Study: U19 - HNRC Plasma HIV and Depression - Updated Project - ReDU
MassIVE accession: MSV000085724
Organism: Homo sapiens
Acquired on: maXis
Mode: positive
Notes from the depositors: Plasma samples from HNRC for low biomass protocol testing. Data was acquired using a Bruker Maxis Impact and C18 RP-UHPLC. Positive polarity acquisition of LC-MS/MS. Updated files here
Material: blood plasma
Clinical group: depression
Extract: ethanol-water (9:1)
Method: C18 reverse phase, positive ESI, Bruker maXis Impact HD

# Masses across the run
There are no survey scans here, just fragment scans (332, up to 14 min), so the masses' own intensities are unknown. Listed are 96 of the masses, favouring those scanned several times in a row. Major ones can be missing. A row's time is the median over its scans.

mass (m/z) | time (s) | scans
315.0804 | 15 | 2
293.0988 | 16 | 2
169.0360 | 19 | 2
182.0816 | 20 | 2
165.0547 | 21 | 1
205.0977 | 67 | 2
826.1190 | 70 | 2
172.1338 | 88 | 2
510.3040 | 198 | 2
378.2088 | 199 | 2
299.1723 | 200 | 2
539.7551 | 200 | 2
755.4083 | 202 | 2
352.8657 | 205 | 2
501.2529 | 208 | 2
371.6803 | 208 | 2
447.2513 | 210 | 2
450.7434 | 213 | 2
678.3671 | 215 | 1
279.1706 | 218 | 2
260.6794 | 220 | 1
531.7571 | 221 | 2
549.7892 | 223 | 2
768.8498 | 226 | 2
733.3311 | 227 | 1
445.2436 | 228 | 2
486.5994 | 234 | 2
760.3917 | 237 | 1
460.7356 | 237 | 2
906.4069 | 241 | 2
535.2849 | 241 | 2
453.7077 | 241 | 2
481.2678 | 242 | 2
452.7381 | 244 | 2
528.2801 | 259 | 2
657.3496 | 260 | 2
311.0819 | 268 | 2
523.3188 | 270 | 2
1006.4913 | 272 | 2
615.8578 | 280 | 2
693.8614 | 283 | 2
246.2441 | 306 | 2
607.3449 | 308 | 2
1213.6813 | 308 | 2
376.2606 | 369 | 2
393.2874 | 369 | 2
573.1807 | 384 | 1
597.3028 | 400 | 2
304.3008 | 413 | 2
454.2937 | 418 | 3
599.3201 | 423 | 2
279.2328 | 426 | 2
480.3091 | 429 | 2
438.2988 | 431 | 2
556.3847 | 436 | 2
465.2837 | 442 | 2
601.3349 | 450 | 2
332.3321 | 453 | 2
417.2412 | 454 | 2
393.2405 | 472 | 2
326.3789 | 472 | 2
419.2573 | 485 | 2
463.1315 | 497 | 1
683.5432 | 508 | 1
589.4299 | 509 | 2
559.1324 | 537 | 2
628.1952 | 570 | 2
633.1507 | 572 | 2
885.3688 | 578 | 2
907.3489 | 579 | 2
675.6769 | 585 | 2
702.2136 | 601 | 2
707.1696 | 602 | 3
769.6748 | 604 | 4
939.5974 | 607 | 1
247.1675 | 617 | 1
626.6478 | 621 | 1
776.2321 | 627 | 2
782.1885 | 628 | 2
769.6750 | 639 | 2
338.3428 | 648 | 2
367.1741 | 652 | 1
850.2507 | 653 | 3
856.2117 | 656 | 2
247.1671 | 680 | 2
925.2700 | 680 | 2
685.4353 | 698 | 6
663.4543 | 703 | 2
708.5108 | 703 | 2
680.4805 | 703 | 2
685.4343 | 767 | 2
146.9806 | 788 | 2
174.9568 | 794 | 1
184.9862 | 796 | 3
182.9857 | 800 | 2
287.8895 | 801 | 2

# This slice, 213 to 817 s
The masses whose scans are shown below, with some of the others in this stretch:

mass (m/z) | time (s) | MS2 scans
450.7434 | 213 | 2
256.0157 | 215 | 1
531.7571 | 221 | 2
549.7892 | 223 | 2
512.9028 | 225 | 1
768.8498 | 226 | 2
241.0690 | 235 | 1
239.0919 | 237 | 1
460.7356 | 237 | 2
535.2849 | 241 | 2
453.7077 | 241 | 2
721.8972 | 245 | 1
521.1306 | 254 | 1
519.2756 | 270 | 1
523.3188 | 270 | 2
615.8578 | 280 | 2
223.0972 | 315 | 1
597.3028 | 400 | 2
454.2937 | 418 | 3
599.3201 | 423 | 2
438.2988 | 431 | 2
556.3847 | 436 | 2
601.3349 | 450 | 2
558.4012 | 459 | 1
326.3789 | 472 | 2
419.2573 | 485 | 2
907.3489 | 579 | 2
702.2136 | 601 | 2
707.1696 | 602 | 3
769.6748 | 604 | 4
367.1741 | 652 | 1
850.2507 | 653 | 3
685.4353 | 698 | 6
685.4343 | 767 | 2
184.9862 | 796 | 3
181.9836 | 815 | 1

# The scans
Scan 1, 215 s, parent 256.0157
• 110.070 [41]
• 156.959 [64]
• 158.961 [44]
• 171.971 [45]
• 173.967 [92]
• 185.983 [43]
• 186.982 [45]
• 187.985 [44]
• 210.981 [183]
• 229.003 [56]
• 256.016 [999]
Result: Composition C9H8Cl2N5+; not identified further.

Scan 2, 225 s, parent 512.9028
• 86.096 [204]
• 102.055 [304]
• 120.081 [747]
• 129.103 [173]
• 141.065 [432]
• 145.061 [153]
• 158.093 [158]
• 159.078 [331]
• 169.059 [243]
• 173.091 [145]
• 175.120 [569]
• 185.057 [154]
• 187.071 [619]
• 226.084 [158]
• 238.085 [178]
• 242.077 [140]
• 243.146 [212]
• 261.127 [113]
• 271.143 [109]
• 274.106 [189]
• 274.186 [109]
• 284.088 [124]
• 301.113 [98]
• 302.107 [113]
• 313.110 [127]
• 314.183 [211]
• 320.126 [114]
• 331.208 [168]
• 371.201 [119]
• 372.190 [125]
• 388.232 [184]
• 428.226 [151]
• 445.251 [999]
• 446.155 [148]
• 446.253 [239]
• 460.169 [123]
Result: Small ions: 173.091 C7H13N2O3+, 145.061 C5H9N2O3+, 120.081 C8H10N+, 102.055 C4H8NO2+, 86.096 C5H12N+. Commonly read as 120.081 (phenylalanine immonium), 86.096 (leucine or isoleucine immonium), though other structures fit. Formula: undetermined. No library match.

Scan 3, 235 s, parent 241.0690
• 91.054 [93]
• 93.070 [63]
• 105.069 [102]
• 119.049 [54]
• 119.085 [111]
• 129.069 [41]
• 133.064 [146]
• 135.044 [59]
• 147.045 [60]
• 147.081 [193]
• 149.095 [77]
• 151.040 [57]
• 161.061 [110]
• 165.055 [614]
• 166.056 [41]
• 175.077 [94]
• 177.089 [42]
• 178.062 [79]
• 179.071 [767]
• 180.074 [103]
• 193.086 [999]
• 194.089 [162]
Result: Small ions: 91.054 C7H7+. Formula: undetermined. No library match.

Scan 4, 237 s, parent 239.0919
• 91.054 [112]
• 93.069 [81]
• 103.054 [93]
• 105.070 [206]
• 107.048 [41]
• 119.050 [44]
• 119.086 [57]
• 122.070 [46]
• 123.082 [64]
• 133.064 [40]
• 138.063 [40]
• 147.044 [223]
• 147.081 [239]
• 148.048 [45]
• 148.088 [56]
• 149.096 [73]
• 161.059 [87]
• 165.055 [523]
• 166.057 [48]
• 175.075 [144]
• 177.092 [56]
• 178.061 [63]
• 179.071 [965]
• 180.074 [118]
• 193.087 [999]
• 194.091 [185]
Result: C12H15O5+; most likely C12H14O5 as [M+H]+. No structure assigned. Estimated probability 0.77.
Peak formulas, by exact mass: 91.054 C7H7+ | 93.069 C7H9+ | 103.054 C8H7+ | 105.070 C8H9+ | 119.050 C8H7O+ | 119.086 C9H11+ | 133.064 C9H9O+ | 147.044 C9H7O2+ (C3H8O3 lost) | 147.081 C10H11O+ (C2H4O4 lost) | 149.096 C10H13O+ (C2H2O4 lost) | 161.059 C10H9O2+ (C2H6O3 lost) | 165.055 C9H9O3+ (C3H6O2 lost) | 175.075 C11H11O2+ (CH2O2 + H2O lost) | 179.071 C10H11O3+ (C2H4O2 lost)
Chance of each structure for C12H14O5 [M+H]+: 3-carboxy-4-methyl-5-propylene-2-furanpropanoic acid, CC=Cc1oc(CCC(=O)O)c(C(=O)O)c1C, p=0.22 | 3,4-dimethyl-5-carboxyethyl-2-furanacrylic acid, Cc1c(C=CC(=O)O)oc(CCC(=O)O)c1C, p=0.05 | not listed, p=0.73

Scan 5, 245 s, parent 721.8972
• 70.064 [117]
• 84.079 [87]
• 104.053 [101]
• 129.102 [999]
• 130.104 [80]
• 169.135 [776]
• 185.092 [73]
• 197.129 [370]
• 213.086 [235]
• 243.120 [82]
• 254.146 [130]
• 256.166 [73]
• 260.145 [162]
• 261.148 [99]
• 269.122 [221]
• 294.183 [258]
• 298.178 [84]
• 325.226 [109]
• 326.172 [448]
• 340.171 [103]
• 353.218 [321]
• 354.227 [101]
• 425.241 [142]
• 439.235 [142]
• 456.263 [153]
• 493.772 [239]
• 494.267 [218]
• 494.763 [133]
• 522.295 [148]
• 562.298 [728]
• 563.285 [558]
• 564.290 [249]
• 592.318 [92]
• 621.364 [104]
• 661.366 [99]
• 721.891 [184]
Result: Small ions: 129.102 C6H13N2O+, 70.064 C4H8N+. Formula: undetermined. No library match.

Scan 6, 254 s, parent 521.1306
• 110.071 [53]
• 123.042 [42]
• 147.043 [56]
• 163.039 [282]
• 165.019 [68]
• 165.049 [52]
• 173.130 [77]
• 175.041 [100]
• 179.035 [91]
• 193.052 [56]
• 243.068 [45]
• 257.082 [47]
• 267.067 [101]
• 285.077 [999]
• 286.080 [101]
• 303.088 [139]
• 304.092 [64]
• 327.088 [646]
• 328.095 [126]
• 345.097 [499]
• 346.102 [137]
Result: Composition C24H25O13+; not identified further.

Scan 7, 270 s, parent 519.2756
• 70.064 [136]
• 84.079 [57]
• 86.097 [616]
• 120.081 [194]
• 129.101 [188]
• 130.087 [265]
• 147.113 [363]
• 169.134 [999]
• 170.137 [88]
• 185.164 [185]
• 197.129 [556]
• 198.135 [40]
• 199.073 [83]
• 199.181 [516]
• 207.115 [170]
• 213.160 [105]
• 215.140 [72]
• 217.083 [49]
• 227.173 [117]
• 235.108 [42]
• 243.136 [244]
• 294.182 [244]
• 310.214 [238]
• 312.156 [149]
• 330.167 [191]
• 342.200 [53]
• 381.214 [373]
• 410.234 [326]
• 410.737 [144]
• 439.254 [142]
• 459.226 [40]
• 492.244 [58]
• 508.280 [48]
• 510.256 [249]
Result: Small ions: 147.113 C6H15N2O2+, 130.087 C6H12NO2+, 120.081 C8H10N+, 86.097 C5H12N+. Commonly read as 120.081 (phenylalanine immonium), 86.097 (leucine or isoleucine immonium), though other structures fit. Formula: undetermined. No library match.

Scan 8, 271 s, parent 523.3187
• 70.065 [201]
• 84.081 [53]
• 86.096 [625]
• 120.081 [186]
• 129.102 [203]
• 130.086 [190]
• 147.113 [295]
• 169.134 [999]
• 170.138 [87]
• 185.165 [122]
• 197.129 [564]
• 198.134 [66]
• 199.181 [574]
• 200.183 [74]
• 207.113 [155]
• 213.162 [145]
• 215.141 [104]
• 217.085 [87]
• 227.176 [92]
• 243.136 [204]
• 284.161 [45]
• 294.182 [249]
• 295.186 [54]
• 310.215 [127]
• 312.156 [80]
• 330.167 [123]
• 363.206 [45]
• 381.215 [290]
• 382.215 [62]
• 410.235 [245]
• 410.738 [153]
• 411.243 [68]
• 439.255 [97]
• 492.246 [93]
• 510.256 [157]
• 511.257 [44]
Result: Small ions: 130.086 C6H12NO2+, 129.102 C6H13N2O+, 120.081 C8H10N+, 86.096 C5H12N+, 84.081 C5H10N+, 70.065 C4H8N+. Commonly read as 120.081 (phenylalanine immonium), 86.096 (leucine or isoleucine immonium), 70.065 (proline immonium), though other structures fit. Formula: undetermined. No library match.

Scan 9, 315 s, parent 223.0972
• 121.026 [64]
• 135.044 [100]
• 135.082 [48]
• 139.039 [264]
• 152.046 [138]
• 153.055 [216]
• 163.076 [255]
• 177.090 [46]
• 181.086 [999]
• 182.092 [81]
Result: Composition C12H15O4+; not identified further. Estimated probability 1.00. Likely class: Fatty Acyls.
Peak formulas, by exact mass: 135.044 C8H7O2+ (C4H8O2 lost) | 139.039 C7H7O3+ (C5H8O lost) | 152.046 C8H8O3+• | 153.055 C8H9O3+ (C4H6O lost) | 163.076 C10H11O2+ (C2H4O2 lost) | 177.090 C11H13O2+ (CH2O2 lost) | 181.086 C10H13O3+ (C2H2O lost)

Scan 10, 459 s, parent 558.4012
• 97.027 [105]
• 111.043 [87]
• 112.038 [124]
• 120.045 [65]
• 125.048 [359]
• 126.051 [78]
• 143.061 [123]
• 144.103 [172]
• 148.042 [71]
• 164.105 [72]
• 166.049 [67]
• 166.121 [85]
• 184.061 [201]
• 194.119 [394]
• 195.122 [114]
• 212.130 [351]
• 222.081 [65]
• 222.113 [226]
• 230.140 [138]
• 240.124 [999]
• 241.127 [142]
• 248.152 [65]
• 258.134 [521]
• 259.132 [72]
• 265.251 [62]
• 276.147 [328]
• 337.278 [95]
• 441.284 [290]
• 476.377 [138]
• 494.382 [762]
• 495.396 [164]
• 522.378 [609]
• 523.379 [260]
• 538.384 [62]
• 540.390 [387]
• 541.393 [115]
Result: Precursor loses 2 H2O to 522.378, CH2O2 + H2O to 494.382. Formula: undetermined. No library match.

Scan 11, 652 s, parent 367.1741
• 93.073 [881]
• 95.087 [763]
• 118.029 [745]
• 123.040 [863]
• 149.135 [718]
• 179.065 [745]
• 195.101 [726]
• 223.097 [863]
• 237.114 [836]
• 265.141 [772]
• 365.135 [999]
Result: Tentative composition C17H28NaO7+. This spectrum alone may not be enough to confirm it. Some main peaks are unassigned, so the spectrum may be mixed.

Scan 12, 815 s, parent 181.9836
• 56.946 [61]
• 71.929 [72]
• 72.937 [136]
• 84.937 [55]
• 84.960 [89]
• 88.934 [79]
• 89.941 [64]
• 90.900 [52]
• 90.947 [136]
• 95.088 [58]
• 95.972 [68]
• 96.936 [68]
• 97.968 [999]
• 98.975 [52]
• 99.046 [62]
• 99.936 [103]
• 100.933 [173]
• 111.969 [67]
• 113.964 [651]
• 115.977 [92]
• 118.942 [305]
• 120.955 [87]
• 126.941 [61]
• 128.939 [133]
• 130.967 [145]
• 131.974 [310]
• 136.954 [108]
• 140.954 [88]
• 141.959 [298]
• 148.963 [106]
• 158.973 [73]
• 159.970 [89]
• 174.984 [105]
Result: Reads as inorganic or metal-containing ion. Estimated probability 0.80.

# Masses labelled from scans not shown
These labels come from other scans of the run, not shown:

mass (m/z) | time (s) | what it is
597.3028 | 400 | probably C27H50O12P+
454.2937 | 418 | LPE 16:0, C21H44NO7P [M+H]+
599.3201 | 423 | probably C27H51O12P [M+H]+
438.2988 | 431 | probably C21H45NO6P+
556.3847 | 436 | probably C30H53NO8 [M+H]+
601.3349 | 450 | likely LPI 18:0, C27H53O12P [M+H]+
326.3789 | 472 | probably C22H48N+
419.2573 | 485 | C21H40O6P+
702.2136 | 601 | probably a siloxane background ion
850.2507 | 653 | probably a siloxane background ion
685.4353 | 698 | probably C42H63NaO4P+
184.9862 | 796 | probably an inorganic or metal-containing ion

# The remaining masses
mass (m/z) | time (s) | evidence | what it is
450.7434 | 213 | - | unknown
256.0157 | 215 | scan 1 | probably C9H8Cl2N5+
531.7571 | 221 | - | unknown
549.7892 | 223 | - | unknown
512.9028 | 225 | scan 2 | unknown
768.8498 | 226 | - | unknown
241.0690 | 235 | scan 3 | unknown
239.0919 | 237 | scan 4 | probably C12H14O5 [M+H]+
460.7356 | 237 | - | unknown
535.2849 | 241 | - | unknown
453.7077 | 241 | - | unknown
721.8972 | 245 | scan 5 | unknown
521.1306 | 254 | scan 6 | probably C24H25O13+
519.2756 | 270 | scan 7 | unknown
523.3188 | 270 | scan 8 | unknown
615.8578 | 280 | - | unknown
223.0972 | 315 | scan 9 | C12H15O4+
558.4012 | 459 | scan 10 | unknown
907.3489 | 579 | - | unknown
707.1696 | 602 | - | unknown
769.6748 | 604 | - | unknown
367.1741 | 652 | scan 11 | tentatively C17H28NaO7+ (the spectrum may be mixed)
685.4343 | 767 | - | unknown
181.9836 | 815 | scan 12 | probably an inorganic or metal-containing ion